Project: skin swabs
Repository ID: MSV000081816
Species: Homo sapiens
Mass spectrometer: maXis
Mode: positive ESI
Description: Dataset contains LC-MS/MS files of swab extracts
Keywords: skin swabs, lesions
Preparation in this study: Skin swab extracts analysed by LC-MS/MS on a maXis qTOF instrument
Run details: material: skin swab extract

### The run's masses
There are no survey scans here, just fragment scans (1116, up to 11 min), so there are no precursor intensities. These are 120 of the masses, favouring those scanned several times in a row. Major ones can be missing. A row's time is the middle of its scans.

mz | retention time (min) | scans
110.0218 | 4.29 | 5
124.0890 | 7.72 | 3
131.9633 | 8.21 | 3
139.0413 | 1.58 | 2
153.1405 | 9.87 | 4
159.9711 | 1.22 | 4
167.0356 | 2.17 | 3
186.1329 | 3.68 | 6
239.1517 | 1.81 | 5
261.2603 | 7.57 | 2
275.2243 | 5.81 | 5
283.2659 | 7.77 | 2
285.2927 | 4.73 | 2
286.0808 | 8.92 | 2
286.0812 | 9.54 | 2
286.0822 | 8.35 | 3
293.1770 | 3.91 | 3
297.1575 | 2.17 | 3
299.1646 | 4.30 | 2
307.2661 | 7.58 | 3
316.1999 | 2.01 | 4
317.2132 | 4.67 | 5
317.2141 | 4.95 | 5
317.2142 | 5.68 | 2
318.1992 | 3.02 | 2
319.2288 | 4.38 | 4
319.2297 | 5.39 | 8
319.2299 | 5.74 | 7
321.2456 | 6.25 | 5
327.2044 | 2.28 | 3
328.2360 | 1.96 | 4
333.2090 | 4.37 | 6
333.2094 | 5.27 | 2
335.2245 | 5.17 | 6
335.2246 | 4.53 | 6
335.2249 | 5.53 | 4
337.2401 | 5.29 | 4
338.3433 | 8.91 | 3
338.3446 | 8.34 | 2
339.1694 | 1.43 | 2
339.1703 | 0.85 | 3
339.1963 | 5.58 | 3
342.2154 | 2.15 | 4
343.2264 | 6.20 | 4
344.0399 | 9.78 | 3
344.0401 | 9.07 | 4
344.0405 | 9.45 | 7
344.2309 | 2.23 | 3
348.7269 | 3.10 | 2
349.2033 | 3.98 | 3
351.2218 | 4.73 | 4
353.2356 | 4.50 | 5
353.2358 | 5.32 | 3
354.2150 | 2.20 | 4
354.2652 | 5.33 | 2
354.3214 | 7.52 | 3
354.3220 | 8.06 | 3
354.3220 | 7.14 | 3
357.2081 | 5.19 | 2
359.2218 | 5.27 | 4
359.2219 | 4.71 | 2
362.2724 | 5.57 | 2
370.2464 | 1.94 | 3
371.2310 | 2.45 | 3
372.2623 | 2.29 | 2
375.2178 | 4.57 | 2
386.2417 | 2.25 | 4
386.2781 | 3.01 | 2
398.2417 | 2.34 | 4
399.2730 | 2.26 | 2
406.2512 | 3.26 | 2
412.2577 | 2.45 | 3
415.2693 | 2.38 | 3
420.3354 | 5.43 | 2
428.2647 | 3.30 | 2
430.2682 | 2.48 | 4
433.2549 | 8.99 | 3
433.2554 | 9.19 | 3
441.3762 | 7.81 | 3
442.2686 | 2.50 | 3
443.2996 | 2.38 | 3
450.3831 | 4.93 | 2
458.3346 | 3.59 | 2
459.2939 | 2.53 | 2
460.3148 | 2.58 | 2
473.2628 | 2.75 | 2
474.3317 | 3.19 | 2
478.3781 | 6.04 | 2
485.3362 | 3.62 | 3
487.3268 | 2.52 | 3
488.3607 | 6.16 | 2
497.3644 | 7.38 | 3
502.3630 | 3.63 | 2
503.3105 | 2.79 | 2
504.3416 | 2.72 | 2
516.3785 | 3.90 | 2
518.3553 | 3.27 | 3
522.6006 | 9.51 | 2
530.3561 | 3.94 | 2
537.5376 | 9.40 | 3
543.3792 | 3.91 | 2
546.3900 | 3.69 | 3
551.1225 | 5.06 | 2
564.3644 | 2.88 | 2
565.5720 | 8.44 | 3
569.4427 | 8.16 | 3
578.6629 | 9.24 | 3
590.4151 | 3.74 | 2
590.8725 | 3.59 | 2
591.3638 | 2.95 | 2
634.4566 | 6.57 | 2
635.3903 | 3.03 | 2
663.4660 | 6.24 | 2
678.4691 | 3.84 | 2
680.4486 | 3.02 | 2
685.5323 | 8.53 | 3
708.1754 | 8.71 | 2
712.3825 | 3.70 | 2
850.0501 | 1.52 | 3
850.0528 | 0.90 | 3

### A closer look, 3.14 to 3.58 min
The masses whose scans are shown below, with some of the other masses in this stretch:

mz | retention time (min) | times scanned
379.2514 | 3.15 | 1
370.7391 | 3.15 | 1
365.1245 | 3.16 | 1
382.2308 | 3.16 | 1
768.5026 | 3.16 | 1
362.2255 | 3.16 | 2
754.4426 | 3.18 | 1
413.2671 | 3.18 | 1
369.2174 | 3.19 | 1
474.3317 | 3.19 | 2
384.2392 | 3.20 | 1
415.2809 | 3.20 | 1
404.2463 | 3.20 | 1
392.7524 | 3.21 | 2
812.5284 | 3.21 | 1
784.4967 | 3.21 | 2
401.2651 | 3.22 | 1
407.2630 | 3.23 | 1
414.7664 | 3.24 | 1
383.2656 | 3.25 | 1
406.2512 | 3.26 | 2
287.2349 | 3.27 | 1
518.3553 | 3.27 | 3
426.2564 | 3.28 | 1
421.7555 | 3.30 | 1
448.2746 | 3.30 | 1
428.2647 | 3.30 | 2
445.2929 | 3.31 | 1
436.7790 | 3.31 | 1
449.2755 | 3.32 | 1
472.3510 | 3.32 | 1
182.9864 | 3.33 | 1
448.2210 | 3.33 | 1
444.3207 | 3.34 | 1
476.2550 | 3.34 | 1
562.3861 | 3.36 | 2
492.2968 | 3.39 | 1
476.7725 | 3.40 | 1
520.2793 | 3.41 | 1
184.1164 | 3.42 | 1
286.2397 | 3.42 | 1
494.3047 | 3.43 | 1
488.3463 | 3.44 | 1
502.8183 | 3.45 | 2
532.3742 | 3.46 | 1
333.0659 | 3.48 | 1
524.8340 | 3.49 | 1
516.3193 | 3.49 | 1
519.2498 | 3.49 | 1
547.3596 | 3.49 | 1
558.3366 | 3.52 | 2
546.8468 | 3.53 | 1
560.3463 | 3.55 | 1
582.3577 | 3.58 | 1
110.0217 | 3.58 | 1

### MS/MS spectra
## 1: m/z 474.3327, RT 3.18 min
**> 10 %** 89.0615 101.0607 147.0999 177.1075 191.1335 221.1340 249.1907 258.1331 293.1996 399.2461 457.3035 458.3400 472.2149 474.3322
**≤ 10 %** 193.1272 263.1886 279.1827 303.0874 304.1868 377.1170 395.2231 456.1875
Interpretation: Neutral losses: NH3 to 457.3035. Small ions: 89.0615 C4H9O2+. Formula: undetermined. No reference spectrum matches.

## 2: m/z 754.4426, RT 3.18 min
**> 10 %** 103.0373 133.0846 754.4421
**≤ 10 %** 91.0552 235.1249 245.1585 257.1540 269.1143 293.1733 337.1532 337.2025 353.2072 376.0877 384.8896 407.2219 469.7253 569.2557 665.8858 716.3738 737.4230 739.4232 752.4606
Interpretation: Small ions: 103.0373 C4H7O3+. Formula: undetermined. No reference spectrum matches.

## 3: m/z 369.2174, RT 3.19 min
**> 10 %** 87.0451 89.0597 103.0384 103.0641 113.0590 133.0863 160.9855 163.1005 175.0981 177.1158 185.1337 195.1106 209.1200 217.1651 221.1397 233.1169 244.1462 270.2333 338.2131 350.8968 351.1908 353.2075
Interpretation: Small ions: 103.0384 C4H7O3+, 89.0597 C4H9O2+, 87.0451 C4H7O2+. Formula: undetermined. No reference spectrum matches.

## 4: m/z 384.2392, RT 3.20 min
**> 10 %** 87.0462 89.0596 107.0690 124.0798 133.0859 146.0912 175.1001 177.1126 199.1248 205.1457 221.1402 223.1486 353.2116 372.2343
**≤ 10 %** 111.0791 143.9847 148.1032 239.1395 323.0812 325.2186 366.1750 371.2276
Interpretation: Ion formula probably C18H35NNaO6+. Another ion of the same compound would help confirm this.
Fragment ions: 89.0596 C4H9O2+; 107.0690 C4H11O3+; 133.0859 C6H13O3+; 177.1126 C8H17O4+; 221.1402 C10H21O5+

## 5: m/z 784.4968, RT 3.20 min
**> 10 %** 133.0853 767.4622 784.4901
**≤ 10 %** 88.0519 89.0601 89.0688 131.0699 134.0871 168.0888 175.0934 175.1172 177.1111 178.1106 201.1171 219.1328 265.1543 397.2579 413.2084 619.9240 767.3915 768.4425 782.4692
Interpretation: Likely HO-PEG17-OH, OCCOCCOCCOCCOCCOCCOCCOCCOCCOCCOCCOCCOCCOCCOCCOCCOCCO (C34H70O18, [M+NH4]+). A better scan would help confirm this.
Structure candidates for C34H70O18 [M+NH4]+, most likely first: HO-PEG17-OH, OCCOCCOCCOCCOCCOCCOCCOCCOCCOCCOCCOCCOCCOCCOCCOCCOCCO: 0.75; not listed: 0.25
Fragment ions: 89.0601 C4H9O2+ (*CCOCCO); 131.0699 C6H11O3+; 133.0853 C6H13O3+ (*CCOCCOCCO); 177.1111 C8H17O4+ (*CCOCCOCCOCCO); 397.2579 C22H37O6+; 413.2084 C28H29O3+; 767.4622 C34H71O18+ (NH3 lost); 784.4901 C34H74NO18+ (precursor)

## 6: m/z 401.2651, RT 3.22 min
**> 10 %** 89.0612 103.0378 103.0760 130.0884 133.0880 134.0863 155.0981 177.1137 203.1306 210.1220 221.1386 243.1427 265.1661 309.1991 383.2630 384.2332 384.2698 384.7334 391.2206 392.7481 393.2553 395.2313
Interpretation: Small ions: 103.0378 C4H7O3+, 89.0612 C4H9O2+. Formula: undetermined. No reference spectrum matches.

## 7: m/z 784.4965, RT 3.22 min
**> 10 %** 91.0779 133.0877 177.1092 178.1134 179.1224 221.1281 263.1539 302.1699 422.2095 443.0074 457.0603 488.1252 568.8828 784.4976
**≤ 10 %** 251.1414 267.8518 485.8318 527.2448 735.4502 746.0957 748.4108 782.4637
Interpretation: Ion formula probably C34H74NO18+. A better scan would help confirm this.

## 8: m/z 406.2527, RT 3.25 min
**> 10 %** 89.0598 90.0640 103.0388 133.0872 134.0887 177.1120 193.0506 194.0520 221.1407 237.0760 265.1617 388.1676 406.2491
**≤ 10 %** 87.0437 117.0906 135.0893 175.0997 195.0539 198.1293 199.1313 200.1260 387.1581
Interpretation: Small ions: 89.0598 C4H9O2+, 87.0437 C4H7O2+. Formula: undetermined. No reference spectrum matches.

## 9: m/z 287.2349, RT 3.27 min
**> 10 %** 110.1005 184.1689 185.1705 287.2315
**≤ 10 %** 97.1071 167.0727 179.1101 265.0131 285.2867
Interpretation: Ion formula probably C15H31N2O3+. Class: Carboxylic acids and derivatives. A better scan would help confirm this.
Structure candidates for C15H30N2O3 [M+H]+, most likely first: carboxymethyl-dimethyl-[3-(octanoylamino)propyl]azanium, CCCCCCCC(=O)NCCC[N+](C)(C)CC(=O)[O-]: 0.33; not listed: 0.67
Fragment ions: 184.1689 C11H22NO+; 287.2315 C15H31N2O3+ (precursor)

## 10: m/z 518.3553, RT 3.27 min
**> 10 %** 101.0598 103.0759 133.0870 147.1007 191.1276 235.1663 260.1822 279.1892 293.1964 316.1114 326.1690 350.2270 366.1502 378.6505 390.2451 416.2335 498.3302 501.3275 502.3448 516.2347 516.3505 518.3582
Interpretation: Neutral losses: NH3 to 501.3275. Candidate ion formulas, none certain: C29H48N3O5+ 0.40. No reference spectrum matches.

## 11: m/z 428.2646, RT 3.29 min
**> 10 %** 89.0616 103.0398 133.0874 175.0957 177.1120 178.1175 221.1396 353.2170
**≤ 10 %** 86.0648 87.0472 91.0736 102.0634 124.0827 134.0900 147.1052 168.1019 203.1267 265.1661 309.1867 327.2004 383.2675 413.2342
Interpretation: Ion formula probably C22H38NO7+. The call may need more than this one scan.
Fragment ions: 91.0736 C4H11O2+; 103.0398 C4H7O3+; 133.0874 C6H13O3+; 168.1019 C9H14NO2+; 175.0957 C8H15O4+; 177.1120 C8H17O4+; 203.1267 C10H19O4+; 221.1396 C10H21O5+; 265.1661 C12H25O6+

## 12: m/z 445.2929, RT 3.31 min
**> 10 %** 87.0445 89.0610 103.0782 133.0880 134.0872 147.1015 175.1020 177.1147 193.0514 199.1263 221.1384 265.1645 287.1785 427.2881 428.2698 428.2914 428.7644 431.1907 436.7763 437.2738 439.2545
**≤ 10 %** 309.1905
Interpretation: Neutral losses: NH3 to 428.2698. Small ions: 89.0610 C4H9O2+, 87.0445 C4H7O2+. Formula: undetermined. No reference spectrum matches.

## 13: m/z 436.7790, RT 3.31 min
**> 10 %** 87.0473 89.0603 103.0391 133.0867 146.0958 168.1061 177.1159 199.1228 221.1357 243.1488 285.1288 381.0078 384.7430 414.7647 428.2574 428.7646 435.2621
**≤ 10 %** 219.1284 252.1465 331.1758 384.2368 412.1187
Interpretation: Small ions: 89.0603 C4H9O2+. Formula: undetermined. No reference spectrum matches.

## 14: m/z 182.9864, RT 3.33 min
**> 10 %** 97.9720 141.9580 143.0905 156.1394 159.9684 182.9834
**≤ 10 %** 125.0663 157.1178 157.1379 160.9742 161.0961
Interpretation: Likely inorganic or metal-containing ion. A better scan would help confirm this.

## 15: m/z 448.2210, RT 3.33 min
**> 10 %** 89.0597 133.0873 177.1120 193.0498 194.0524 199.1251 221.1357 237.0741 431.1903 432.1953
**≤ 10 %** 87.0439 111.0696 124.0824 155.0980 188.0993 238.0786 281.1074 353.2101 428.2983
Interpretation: Ion formula probably C20H34NO10+.
Fragment ions: 87.0439 C4H7O2+; 89.0597 C4H9O2+; 133.0873 C6H13O3+; 177.1120 C8H17O4+; 193.0498 C10H9O4+; 221.1357 C10H21O5+; 237.0741 C12H13O5+; 431.1903 C20H31O10+ (NH3 lost)

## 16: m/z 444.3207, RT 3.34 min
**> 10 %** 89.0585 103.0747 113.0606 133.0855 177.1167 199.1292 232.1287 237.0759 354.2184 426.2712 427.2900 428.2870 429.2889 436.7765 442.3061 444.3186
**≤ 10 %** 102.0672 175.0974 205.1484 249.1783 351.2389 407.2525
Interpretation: Small ions: 89.0585 C4H9O2+. Formula: undetermined. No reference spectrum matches.

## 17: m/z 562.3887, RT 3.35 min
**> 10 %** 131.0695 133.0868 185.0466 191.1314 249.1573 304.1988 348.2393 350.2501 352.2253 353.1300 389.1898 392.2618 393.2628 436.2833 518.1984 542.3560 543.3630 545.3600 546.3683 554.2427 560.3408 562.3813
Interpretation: Neutral losses: NH3 to 545.3600. Candidate ion formulas, none certain: C28H56N3O6S+ 0.10. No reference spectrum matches.

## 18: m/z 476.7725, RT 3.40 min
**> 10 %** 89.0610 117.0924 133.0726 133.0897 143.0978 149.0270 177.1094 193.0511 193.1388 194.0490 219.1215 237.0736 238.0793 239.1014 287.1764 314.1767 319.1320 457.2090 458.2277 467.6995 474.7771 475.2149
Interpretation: Small ions: 117.0924 C6H13O2+, 89.0610 C4H9O2+. Formula: undetermined. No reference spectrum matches.

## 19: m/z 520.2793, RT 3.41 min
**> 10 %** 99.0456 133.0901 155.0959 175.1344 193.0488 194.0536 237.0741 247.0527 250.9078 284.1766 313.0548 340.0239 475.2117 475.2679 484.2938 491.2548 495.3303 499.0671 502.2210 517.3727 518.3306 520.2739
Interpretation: Small ions: 99.0456 C5H7O2+. Formula: undetermined. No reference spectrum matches.

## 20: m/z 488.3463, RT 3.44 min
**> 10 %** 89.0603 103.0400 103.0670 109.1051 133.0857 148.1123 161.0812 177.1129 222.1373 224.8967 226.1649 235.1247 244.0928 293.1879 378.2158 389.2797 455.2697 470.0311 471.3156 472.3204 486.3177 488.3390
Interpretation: Neutral losses: NH3 to 471.3156. Small ions: 89.0603 C4H9O2+. Formula: undetermined. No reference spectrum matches.

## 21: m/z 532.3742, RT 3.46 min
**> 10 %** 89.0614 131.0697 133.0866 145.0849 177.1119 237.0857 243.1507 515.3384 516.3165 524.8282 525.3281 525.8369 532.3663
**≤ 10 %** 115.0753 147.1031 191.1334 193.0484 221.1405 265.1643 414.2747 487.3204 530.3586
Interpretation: Ion formula probably C24H54NO11+. A better scan would help confirm this.
Structure candidates for C24H50O11 [M+NH4]+, most likely first: CCCCOCCOCCOCCOCCOCCOCCOCCOCCOCCOCCO: 0.21; not listed: 0.79
Fragment ions: 89.0614 C4H9O2+; 115.0753 C6H11O2+; 131.0697 C6H11O3+; 133.0866 C6H13O3+; 145.0849 C7H13O3+; 147.1031 C7H15O3+; 177.1119 C8H17O4+; 193.0484 C10H9O4+; 265.1643 C12H25O6+; 515.3384 C24H51O11+ (NH3 lost); 532.3663 C24H54NO11+ (precursor)

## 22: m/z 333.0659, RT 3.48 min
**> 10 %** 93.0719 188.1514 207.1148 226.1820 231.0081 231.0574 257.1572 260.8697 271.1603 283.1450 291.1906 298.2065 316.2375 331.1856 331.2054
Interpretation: Ion formula C12H14N4NaO4S+; adduct and structure open. Another ion of the same compound would help confirm this.

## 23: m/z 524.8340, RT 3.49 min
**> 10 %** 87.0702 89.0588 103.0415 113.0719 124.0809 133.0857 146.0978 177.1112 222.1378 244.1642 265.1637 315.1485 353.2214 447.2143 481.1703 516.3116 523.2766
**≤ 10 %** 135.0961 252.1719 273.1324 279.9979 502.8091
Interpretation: Small ions: 113.0719 C5H9N2O+, 89.0588 C4H9O2+. Formula: undetermined. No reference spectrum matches.

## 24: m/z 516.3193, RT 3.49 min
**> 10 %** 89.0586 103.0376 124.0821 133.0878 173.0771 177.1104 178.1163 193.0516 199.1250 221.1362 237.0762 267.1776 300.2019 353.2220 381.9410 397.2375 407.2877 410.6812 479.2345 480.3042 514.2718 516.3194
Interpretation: Small ions: 103.0376 C4H7O3+, 89.0586 C4H9O2+. Formula: undetermined. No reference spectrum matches.

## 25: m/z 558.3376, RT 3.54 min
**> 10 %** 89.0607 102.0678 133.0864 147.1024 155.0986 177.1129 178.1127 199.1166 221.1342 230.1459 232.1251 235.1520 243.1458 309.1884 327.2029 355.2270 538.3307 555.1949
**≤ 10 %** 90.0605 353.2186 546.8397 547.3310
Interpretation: Neutral losses: HF to 538.3307. Small ions: 89.0607 C4H9O2+. Formula: undetermined. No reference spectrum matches.

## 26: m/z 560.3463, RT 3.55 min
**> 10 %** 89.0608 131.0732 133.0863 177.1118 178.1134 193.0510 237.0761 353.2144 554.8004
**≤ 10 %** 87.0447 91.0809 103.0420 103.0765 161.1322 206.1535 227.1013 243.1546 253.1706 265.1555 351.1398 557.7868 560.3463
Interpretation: Small ions: 89.0608 C4H9O2+, 87.0447 C4H7O2+. Formula: undetermined. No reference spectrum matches.

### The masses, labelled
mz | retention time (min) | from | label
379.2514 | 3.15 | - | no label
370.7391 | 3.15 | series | probably an ethoxylated polymer, in a series with steps of C2H4O
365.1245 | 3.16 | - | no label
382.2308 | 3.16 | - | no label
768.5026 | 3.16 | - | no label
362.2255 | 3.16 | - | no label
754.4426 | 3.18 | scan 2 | no label
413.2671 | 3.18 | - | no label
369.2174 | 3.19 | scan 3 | no label
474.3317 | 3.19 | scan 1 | no label
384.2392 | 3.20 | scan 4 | tentatively C18H35NNaO6+
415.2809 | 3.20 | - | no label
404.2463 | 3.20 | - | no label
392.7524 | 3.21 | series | probably an ethoxylated polymer, in a series with steps of C2H4O
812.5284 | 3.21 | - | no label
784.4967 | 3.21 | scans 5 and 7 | likely HO-PEG17-OH, C34H70O18 [M+NH4]+, usually a lab contaminant
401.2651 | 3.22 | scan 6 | no label
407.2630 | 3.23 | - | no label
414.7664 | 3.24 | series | probably an ethoxylated polymer, in a series with steps of C2H4O
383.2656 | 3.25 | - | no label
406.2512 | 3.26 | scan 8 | no label
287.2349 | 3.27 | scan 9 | tentatively C15H31N2O3+
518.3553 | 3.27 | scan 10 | no label
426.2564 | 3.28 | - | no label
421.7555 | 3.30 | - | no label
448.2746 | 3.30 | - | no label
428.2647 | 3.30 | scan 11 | tentatively C22H38NO7+
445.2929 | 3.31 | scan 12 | no label
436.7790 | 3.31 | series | probably an ethoxylated polymer, in a series with steps of C2H4O
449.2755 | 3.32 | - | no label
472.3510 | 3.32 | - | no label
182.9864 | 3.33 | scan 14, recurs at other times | probably an inorganic or metal-containing ion (perhaps background, or a peak's tail)
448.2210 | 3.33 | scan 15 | tentatively C20H34NO10+
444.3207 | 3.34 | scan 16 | no label
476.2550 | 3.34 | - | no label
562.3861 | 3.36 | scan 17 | no label
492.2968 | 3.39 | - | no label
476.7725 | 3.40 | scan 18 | no label
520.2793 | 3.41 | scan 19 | no label
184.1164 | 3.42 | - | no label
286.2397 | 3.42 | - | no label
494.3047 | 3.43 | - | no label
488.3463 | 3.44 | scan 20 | no label
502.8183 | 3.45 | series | probably an ethoxylated polymer, in a series with steps of C2H4O
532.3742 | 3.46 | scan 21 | tentatively C24H54NO11+
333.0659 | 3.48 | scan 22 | probably C12H14N4NaO4S+
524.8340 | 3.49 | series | probably an ethoxylated polymer, in a series with steps of C2H4O
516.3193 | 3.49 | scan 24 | no label
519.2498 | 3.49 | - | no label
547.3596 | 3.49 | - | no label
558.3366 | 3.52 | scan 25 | no label
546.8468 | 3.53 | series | probably an ethoxylated polymer, in a series with steps of C2H4O
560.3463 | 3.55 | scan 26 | no label
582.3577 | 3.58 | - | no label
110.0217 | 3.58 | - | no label